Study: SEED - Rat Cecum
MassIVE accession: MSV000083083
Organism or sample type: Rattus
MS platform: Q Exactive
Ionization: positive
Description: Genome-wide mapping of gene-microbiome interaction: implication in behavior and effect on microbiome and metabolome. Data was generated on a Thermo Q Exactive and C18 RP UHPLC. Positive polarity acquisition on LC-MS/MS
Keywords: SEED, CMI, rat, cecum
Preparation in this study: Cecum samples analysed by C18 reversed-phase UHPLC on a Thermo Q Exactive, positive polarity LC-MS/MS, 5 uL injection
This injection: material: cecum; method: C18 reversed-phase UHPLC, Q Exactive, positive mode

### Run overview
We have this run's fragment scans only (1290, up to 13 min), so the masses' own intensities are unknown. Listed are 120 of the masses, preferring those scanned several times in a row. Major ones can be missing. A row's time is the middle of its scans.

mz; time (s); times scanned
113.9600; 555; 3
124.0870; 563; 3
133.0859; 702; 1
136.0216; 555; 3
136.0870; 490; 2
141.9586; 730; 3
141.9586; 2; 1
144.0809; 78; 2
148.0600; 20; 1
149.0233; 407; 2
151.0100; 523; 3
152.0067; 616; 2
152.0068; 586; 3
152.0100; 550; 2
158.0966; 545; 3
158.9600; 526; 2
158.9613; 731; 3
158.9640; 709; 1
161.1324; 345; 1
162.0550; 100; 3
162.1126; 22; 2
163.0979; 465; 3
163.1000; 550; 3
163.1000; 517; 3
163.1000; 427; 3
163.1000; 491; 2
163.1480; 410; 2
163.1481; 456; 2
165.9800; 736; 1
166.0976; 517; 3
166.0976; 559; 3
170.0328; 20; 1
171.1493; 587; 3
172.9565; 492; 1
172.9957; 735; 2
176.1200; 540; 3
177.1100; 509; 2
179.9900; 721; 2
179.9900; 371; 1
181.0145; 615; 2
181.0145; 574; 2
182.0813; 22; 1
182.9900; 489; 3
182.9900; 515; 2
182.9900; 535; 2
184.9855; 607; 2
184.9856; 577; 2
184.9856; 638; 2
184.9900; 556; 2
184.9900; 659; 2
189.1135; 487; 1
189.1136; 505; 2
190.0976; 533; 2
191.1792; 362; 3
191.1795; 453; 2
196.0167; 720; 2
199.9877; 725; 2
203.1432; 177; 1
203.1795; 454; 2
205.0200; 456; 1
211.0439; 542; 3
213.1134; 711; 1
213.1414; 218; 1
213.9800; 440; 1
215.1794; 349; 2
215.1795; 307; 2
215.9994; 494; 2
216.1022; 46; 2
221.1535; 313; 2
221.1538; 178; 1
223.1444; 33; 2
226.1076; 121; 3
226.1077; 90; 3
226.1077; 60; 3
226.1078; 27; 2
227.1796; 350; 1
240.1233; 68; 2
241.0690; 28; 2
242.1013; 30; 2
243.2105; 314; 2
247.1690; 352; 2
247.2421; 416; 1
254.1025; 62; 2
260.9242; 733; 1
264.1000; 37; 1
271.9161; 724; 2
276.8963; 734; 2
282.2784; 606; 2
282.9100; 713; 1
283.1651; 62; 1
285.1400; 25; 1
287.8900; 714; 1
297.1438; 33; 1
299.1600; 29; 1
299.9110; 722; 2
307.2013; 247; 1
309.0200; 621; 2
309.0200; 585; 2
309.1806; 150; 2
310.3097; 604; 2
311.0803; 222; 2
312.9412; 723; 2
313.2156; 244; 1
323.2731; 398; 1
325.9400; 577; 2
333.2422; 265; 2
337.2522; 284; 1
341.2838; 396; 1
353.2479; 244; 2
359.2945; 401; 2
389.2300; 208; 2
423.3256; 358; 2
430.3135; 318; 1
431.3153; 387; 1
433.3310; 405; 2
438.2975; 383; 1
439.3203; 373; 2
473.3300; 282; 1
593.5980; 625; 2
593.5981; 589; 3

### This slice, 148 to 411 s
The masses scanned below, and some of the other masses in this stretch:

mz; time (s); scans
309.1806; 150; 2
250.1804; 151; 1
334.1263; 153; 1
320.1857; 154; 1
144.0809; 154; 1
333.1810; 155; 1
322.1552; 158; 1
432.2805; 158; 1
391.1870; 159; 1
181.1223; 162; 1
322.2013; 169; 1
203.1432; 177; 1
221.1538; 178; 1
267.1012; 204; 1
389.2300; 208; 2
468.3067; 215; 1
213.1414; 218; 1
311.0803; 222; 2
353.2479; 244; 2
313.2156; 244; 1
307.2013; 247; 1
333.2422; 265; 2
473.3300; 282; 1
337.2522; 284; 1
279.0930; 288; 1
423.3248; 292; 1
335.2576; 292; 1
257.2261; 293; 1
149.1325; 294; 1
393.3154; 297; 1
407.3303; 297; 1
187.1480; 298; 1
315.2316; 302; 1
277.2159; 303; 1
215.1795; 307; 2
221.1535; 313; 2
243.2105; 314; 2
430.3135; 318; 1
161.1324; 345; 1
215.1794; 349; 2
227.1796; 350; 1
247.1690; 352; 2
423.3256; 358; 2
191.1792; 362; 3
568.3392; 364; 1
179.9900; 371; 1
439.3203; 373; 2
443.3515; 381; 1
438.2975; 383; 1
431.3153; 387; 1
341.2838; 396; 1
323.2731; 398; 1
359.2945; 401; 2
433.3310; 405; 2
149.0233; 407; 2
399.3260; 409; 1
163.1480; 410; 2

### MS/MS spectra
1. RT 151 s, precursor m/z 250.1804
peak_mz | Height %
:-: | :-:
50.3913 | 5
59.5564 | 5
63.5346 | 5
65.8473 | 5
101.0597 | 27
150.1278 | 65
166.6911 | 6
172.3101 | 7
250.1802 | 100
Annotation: Ion formula C15H24NO2+; adduct and structure open.
Assigned peaks:
- m/z 101.0597 C5H9O2+
- m/z 150.1278 C10H16N+
- m/z 250.1802 C15H24NO2+ precursor

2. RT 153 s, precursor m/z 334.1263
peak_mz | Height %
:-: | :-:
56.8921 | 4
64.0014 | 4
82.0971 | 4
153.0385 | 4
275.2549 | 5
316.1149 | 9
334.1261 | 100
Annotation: Tentative composition C15H21NNaO6+. A better scan would help confirm this.

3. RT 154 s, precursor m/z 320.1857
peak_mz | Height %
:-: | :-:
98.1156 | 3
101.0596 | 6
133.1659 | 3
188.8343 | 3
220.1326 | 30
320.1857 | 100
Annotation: C18H26NO4+; most likely C18H25NO4 as [M+H]+. No structure assigned.
Assigned peaks:
- m/z 101.0596 C5H9O2+
- m/z 220.1326 C13H18NO2+
- m/z 320.1857 C18H26NO4+ precursor
Structure candidates for C18H25NO4 [M+H]+, most likely first:
- 0.12 Cc1ccc(CC2(C(=O)O)CCCN2C(=O)OC(C)(C)C)cc1
- 0.03 Cc1ccc(CC2CC(C(=O)O)N(C(=O)OC(C)(C)C)C2)cc1
- 0.85 none of these

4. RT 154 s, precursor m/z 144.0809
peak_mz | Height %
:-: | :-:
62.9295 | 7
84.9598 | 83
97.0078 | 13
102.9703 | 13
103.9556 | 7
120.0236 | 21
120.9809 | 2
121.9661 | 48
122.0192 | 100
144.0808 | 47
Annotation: Tentative composition C10H10N+. The call may need more than this one scan. Much of the strong signal is not assigned to this ion.

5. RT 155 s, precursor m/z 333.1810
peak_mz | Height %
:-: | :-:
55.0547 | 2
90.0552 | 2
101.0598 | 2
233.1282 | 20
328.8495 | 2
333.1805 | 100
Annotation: Tentative composition C18H25N2O4+. A better scan would help confirm this.
Assigned peaks:
- m/z 55.0547 C4H7+
- m/z 90.0552 C3H8NO2+
- m/z 101.0598 C5H9O2+
- m/z 233.1282 C13H17N2O2+
- m/z 333.1805 C18H25N2O4+ precursor

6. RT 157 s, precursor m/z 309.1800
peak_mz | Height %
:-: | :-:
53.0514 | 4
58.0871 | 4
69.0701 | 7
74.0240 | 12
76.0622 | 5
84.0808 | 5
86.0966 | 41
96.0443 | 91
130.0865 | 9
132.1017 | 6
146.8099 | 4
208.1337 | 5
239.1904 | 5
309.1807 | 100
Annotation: Tentative composition C16H25N2O4+. A better scan would help confirm this.
Assigned peaks:
- m/z 69.0701 C5H9+
- m/z 74.0240 C2H4NO2+
- m/z 84.0808 C5H10N+
- m/z 86.0966 C5H12N+
- m/z 96.0443 C5H6NO+
- m/z 130.0865 C6H12NO2+
- m/z 132.1017 C6H14NO2+
- m/z 208.1337 C12H18NO2+
- m/z 309.1807 C16H25N2O4+ precursor

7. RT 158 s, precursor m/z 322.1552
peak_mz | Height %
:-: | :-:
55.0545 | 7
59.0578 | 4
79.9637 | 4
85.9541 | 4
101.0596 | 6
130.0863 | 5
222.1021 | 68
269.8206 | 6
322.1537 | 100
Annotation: Tentative formulas, best first: C19H20N3O2+ 0.85. If right, neutral C19H19N3O2, [M+H]+. Assuming C19H20N3O2+: peaks explained: 222.1021 C14H12N3+, 130.0863 C6H12NO2+, 101.0596 C5H9O2+, 55.0545 C4H7+.

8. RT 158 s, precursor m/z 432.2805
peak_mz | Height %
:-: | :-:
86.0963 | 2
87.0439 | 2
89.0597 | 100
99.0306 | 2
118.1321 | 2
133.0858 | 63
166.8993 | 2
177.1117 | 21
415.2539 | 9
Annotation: Likely Nonaethylene glycol, OCCOCCOCCOCCOCCOCCOCCOCCOCCO (C18H38O10, [M+NH4]+). Likely class: Organooxygen compounds.
Assigned peaks:
- m/z 89.0597 C4H9O2+ from *CCOCCO
- m/z 133.0858 C6H13O3+ from *CCOCCOCCO
- m/z 177.1117 C8H17O4+ from *CCOCCOCCOCCO
- m/z 415.2539 C18H39O10+ loss of NH3
Structure candidates for C18H38O10 [M+NH4]+, most likely first:
- 0.88 Nonaethylene glycol, OCCOCCOCCOCCOCCOCCOCCOCCOCCO
- 0.12 none of these

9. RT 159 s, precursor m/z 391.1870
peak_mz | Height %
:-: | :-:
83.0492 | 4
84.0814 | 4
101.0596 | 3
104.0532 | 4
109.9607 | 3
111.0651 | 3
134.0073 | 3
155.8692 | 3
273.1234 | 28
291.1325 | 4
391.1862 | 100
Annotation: By mass alone: 101.0596 C5H9O2+, 84.0814 C5H10N+, 83.0492 C5H7O+.

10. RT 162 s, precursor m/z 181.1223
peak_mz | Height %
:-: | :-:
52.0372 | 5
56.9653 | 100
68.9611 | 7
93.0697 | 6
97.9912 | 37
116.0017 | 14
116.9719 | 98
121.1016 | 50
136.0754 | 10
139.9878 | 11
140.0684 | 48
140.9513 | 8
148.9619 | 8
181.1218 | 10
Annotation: Ion formula C11H17O2+; adduct and structure open. A better scan would help confirm this. Much of the strong signal is not assigned to this ion.

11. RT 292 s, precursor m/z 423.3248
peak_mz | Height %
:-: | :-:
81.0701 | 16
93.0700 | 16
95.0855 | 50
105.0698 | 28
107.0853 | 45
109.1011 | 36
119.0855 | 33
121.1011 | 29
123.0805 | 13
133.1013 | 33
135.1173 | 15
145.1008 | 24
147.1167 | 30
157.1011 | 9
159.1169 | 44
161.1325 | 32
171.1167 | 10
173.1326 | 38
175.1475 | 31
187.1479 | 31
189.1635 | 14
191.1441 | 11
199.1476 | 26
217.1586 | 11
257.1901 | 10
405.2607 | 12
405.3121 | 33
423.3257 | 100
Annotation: Ion formula C29H43O2+; adduct and structure open.
Assigned peaks:
- m/z 81.0701 C6H9+
- m/z 93.0700 C7H9+
- m/z 95.0855 C7H11+
- m/z 105.0698 C8H9+
- m/z 107.0853 C8H11+
- m/z 109.1011 C8H13+
- m/z 119.0855 C9H11+
- m/z 121.1011 C9H13+
- m/z 123.0805 C8H11O+
- m/z 133.1013 C10H13+
- m/z 135.1173 C10H15+
- m/z 145.1008 C11H13+
- m/z 147.1167 C11H15+
- m/z 157.1011 C12H13+
- m/z 159.1169 C12H15+
- m/z 161.1325 C12H17+
- m/z 171.1167 C13H15+
- m/z 173.1326 C13H17+
- m/z 175.1475 C13H19+
- m/z 187.1479 C14H19+
- m/z 189.1635 C14H21+
- m/z 199.1476 C15H19+
- m/z 217.1586 C15H21O+
- m/z 257.1901 C18H25O+
- m/z 423.3257 C29H43O2+ precursor

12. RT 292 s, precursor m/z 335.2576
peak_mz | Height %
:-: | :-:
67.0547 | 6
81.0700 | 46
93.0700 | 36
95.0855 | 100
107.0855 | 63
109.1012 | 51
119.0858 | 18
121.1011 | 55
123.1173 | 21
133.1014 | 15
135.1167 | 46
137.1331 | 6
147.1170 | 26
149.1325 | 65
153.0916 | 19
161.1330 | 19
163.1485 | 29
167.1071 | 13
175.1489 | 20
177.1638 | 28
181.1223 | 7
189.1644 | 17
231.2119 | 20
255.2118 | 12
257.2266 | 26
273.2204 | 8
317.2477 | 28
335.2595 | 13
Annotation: Ion formula C21H35O3+; adduct and structure open.
Assigned peaks:
- m/z 67.0547 C5H7+
- m/z 81.0700 C6H9+
- m/z 93.0700 C7H9+
- m/z 95.0855 C7H11+
- m/z 107.0855 C8H11+
- m/z 109.1012 C8H13+
- m/z 119.0858 C9H11+
- m/z 121.1011 C9H13+
- m/z 123.1173 C9H15+
- m/z 133.1014 C10H13+
- m/z 135.1167 C10H15+
- m/z 137.1331 C10H17+
- m/z 147.1170 C11H15+
- m/z 149.1325 C11H17+
- m/z 153.0916 C9H13O2+
- m/z 161.1330 C12H17+
- m/z 163.1485 C12H19+
- m/z 167.1071 C10H15O2+
- m/z 175.1489 C13H19+
- m/z 177.1638 C13H21+
- m/z 181.1223 C11H17O2+
- m/z 189.1644 C14H21+
- m/z 257.2266 C19H29+ loss of C2H6O3
- m/z 273.2204 C19H29O+ loss of C2H6O2
- m/z 317.2477 C21H33O2+ loss of H2O
- m/z 335.2595 C21H35O3+ precursor

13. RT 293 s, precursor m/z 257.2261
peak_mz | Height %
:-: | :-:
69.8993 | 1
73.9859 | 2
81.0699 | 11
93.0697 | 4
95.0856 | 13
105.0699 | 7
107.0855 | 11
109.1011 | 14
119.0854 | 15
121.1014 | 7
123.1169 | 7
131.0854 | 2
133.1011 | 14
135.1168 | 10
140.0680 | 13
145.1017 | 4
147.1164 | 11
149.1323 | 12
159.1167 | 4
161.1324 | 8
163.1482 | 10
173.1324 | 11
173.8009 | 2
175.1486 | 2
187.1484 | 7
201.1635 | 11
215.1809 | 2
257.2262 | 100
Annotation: Ion formula C19H29+; adduct and structure open.
Assigned peaks:
- m/z 81.0699 C6H9+
- m/z 93.0697 C7H9+
- m/z 95.0856 C7H11+
- m/z 105.0699 C8H9+
- m/z 107.0855 C8H11+
- m/z 109.1011 C8H13+
- m/z 119.0854 C9H11+
- m/z 121.1014 C9H13+
- m/z 123.1169 C9H15+
- m/z 131.0854 C10H11+
- m/z 133.1011 C10H13+
- m/z 135.1168 C10H15+
- m/z 145.1017 C11H13+
- m/z 147.1164 C11H15+
- m/z 149.1323 C11H17+
- m/z 159.1167 C12H15+ loss of C7H14
- m/z 161.1324 C12H17+ loss of C7H12
- m/z 163.1482 C12H19+ loss of C7H10
- m/z 173.1324 C13H17+ loss of C6H12
- m/z 175.1486 C13H19+ loss of C6H10
- m/z 187.1484 C14H19+ loss of C5H10
- m/z 201.1635 C15H21+ loss of C4H8
- m/z 257.2262 C19H29+ precursor

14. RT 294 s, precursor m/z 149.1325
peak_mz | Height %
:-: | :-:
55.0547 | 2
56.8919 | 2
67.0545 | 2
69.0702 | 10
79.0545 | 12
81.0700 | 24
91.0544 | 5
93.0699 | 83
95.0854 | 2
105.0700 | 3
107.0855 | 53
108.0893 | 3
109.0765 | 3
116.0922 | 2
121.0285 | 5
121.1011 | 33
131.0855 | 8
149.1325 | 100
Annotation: Ion formula C11H17+; adduct and structure open.
Assigned peaks:
- m/z 69.0702 C5H9+ loss of C6H8
- m/z 79.0545 C6H7+ loss of C5H10
- m/z 81.0700 C6H9+ loss of C5H8
- m/z 91.0544 C7H7+ loss of C4H10
- m/z 93.0699 C7H9+ loss of C4H8
- m/z 105.0700 C8H9+ loss of C3H8
- m/z 107.0855 C8H11+ loss of C3H6
- m/z 121.1011 C9H13+ loss of C2H4
- m/z 149.1325 C11H17+ precursor

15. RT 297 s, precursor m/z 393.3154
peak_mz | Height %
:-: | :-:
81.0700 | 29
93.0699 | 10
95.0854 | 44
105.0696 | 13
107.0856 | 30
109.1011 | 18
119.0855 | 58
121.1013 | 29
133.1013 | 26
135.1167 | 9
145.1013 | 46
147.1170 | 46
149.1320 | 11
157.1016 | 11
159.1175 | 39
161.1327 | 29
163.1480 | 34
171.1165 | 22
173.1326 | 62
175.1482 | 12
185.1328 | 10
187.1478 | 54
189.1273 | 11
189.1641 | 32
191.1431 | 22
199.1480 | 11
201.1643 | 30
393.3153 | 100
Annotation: Ion formula C28H41O+; adduct and structure open.
Assigned peaks:
- m/z 81.0700 C6H9+
- m/z 93.0699 C7H9+
- m/z 95.0854 C7H11+
- m/z 105.0696 C8H9+
- m/z 107.0856 C8H11+
- m/z 109.1011 C8H13+
- m/z 119.0855 C9H11+
- m/z 121.1013 C9H13+
- m/z 133.1013 C10H13+
- m/z 135.1167 C10H15+
- m/z 145.1013 C11H13+
- m/z 147.1170 C11H15+
- m/z 149.1320 C11H17+
- m/z 157.1016 C12H13+
- m/z 159.1175 C12H15+
- m/z 161.1327 C12H17+
- m/z 163.1480 C12H19+
- m/z 171.1165 C13H15+
- m/z 173.1326 C13H17+
- m/z 175.1482 C13H19+
- m/z 185.1328 C14H17+
- m/z 187.1478 C14H19+
- m/z 189.1273 C13H17O+
- m/z 189.1641 C14H21+
- m/z 191.1431 C13H19O+
- m/z 199.1480 C15H19+
- m/z 201.1643 C15H21+
- m/z 393.3153 C28H41O+ precursor

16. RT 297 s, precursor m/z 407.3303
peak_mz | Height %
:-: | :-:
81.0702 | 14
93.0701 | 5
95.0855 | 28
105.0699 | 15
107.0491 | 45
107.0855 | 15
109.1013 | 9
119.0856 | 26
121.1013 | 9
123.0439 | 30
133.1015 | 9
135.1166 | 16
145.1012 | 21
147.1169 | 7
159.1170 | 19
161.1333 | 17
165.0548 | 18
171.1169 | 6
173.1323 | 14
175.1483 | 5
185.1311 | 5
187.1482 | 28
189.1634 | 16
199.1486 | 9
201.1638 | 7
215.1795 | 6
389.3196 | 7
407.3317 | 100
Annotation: Ion formula C29H43O+; adduct and structure open.
Assigned peaks:
- m/z 81.0702 C6H9+
- m/z 93.0701 C7H9+
- m/z 95.0855 C7H11+
- m/z 105.0699 C8H9+
- m/z 107.0491 C7H7O+
- m/z 107.0855 C8H11+
- m/z 109.1013 C8H13+
- m/z 119.0856 C9H11+
- m/z 121.1013 C9H13+
- m/z 133.1015 C10H13+
- m/z 135.1166 C10H15+
- m/z 145.1012 C11H13+
- m/z 147.1169 C11H15+
- m/z 159.1170 C12H15+
- m/z 161.1333 C12H17+
- m/z 171.1169 C13H15+
- m/z 173.1323 C13H17+
- m/z 175.1483 C13H19+
- m/z 187.1482 C14H19+
- m/z 189.1634 C14H21+
- m/z 199.1486 C15H19+
- m/z 201.1638 C15H21+
- m/z 215.1795 C16H23+
- m/z 389.3196 C29H41+ loss of H2O
- m/z 407.3317 C29H43O+ precursor

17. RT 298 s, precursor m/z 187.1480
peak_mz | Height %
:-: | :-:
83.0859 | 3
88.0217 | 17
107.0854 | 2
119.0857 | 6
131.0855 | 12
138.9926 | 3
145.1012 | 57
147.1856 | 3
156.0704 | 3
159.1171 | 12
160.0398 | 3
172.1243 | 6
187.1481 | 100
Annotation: Ion formula C14H19+; adduct and structure open.
Assigned peaks:
- m/z 83.0859 C6H11+
- m/z 107.0854 C8H11+ loss of C6H8
- m/z 119.0857 C9H11+ loss of C5H8
- m/z 131.0855 C10H11+ loss of C4H8
- m/z 145.1012 C11H13+ loss of C3H6
- m/z 159.1171 C12H15+ loss of C2H4
- m/z 172.1243 C13H16+•
- m/z 187.1481 C14H19+ precursor

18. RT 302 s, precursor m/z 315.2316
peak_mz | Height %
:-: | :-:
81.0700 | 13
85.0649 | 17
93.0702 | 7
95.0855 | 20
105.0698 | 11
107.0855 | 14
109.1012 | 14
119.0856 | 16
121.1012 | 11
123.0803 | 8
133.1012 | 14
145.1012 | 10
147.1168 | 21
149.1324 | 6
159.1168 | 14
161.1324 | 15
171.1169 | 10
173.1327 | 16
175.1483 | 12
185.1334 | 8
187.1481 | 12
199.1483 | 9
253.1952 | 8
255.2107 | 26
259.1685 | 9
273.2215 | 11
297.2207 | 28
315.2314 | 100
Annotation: Ion formula C21H31O2+; adduct and structure open. Likely class: Steroids and steroid derivatives.
Assigned peaks:
- m/z 81.0700 C6H9+
- m/z 85.0649 C5H9O+
- m/z 93.0702 C7H9+
- m/z 95.0855 C7H11+
- m/z 105.0698 C8H9+
- m/z 107.0855 C8H11+
- m/z 109.1012 C8H13+
- m/z 119.0856 C9H11+
- m/z 121.1012 C9H13+
- m/z 123.0803 C8H11O+
- m/z 133.1012 C10H13+
- m/z 145.1012 C11H13+
- m/z 147.1168 C11H15+
- m/z 149.1324 C11H17+
- m/z 159.1168 C12H15+
- m/z 161.1324 C12H17+
- m/z 171.1169 C13H15+
- m/z 173.1327 C13H17+
- m/z 175.1483 C13H19+
- m/z 185.1334 C14H17+
- m/z 187.1481 C14H19+
- m/z 199.1483 C15H19+
- m/z 253.1952 C19H25+ loss of C2H6O2
- m/z 255.2107 C19H27+ loss of C2H4O2
- m/z 259.1685 C17H23O2+ loss of C4H8
- m/z 273.2215 C19H29O+ loss of C2H2O
- m/z 297.2207 C21H29O+ loss of H2O
- m/z 315.2314 C21H31O2+ precursor

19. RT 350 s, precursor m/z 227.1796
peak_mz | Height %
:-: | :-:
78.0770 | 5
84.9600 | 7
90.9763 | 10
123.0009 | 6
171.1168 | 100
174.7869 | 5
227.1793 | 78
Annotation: Ion formula C17H23+; adduct and structure open. A better scan would help confirm this.
Assigned peaks:
- m/z 171.1168 C13H15+ loss of C4H8
- m/z 227.1793 C17H23+ precursor

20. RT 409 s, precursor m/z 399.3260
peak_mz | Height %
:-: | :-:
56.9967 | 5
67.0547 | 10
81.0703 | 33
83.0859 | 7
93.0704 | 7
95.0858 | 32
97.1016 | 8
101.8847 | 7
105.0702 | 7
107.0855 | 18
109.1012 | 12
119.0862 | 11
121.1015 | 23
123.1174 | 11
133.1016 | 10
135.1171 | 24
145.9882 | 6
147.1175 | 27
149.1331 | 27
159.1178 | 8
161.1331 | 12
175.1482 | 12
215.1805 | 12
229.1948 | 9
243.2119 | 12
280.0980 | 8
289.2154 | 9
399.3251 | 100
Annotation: C27H43O2+; most likely C27H46O4 as [M+H-2H2O]+. No structure assigned. Likely class: Steroids and steroid derivatives.
Assigned peaks:
- m/z 56.9967 C2HO2+
- m/z 67.0547 C5H7+
- m/z 81.0703 C6H9+
- m/z 83.0859 C6H11+
- m/z 93.0704 C7H9+
- m/z 95.0858 C7H11+
- m/z 97.1016 C7H13+
- m/z 105.0702 C8H9+
- m/z 107.0855 C8H11+
- m/z 109.1012 C8H13+
- m/z 119.0862 C9H11+
- m/z 121.1015 C9H13+
- m/z 123.1174 C9H15+
- m/z 133.1016 C10H13+
- m/z 135.1171 C10H15+
- m/z 147.1175 C11H15+
- m/z 149.1331 C11H17+
- m/z 159.1178 C12H15+
- m/z 161.1331 C12H17+
- m/z 175.1482 C13H19+
- m/z 229.1948 C17H25+
- m/z 289.2154 C19H29O2+
- m/z 399.3251 C27H43O2+ precursor
Structure candidates, most likely first:
- 0.20 3beta,7beta-Dihydroxy-5beta-cholestan-26-oic acid, CC(CCCC(C)C1CCC2C3C(O)CC4CC(O)CCC4(C)C3CCC12C)C(=O)O as [M+H-2H2O]+
- 0.20 3-hydroxy-5-cholestenoic acid, CC(CCCC(C)C1CCC2C3CC=C4CC(O)CCC4(C)C3CCC12C)C(=O)O as [M+H-H2O]+
- 0.60 none of these

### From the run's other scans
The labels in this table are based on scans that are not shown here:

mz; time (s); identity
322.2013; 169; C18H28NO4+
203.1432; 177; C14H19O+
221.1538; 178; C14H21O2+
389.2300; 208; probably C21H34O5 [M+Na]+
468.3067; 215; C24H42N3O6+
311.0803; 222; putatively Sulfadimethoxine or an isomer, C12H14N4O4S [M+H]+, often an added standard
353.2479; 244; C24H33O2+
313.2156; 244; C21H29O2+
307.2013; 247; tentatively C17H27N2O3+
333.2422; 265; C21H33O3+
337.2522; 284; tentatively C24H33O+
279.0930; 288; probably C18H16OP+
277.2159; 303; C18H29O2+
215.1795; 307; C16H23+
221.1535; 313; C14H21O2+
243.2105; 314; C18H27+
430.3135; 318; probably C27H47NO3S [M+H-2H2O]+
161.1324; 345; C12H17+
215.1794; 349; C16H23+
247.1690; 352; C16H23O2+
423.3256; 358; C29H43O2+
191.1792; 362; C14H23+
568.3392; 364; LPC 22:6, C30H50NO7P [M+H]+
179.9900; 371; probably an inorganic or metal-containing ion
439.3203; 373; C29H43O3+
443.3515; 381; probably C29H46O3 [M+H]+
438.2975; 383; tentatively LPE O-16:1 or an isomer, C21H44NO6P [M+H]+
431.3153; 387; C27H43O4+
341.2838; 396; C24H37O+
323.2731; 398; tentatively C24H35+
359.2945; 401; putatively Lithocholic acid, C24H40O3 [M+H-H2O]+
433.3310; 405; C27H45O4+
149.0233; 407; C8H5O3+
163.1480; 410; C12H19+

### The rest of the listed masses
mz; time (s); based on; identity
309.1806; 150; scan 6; tentatively C16H25N2O4+
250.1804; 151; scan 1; C15H24NO2+
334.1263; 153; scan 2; tentatively C15H21NNaO6+
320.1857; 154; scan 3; probably C18H25NO4 [M+H]+
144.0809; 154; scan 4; tentatively C10H10N+ (the spectrum may be mixed)
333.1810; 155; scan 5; tentatively C18H25N2O4+
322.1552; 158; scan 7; unknown
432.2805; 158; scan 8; likely Nonaethylene glycol, C18H38O10 [M+NH4]+, usually a lab contaminant
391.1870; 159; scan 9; unknown
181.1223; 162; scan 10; probably C11H17O2+ (the spectrum may be mixed)
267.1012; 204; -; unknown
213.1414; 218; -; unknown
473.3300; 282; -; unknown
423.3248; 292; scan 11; C29H43O2+
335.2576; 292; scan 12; C21H35O3+
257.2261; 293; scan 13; C19H29+
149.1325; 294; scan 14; C11H17+
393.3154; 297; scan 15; C28H41O+
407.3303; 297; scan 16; C29H43O+
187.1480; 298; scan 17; C14H19+
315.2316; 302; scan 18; C21H31O2+
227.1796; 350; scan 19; probably C17H23+
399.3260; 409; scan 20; probably C27H46O4 [M+H-2H2O]+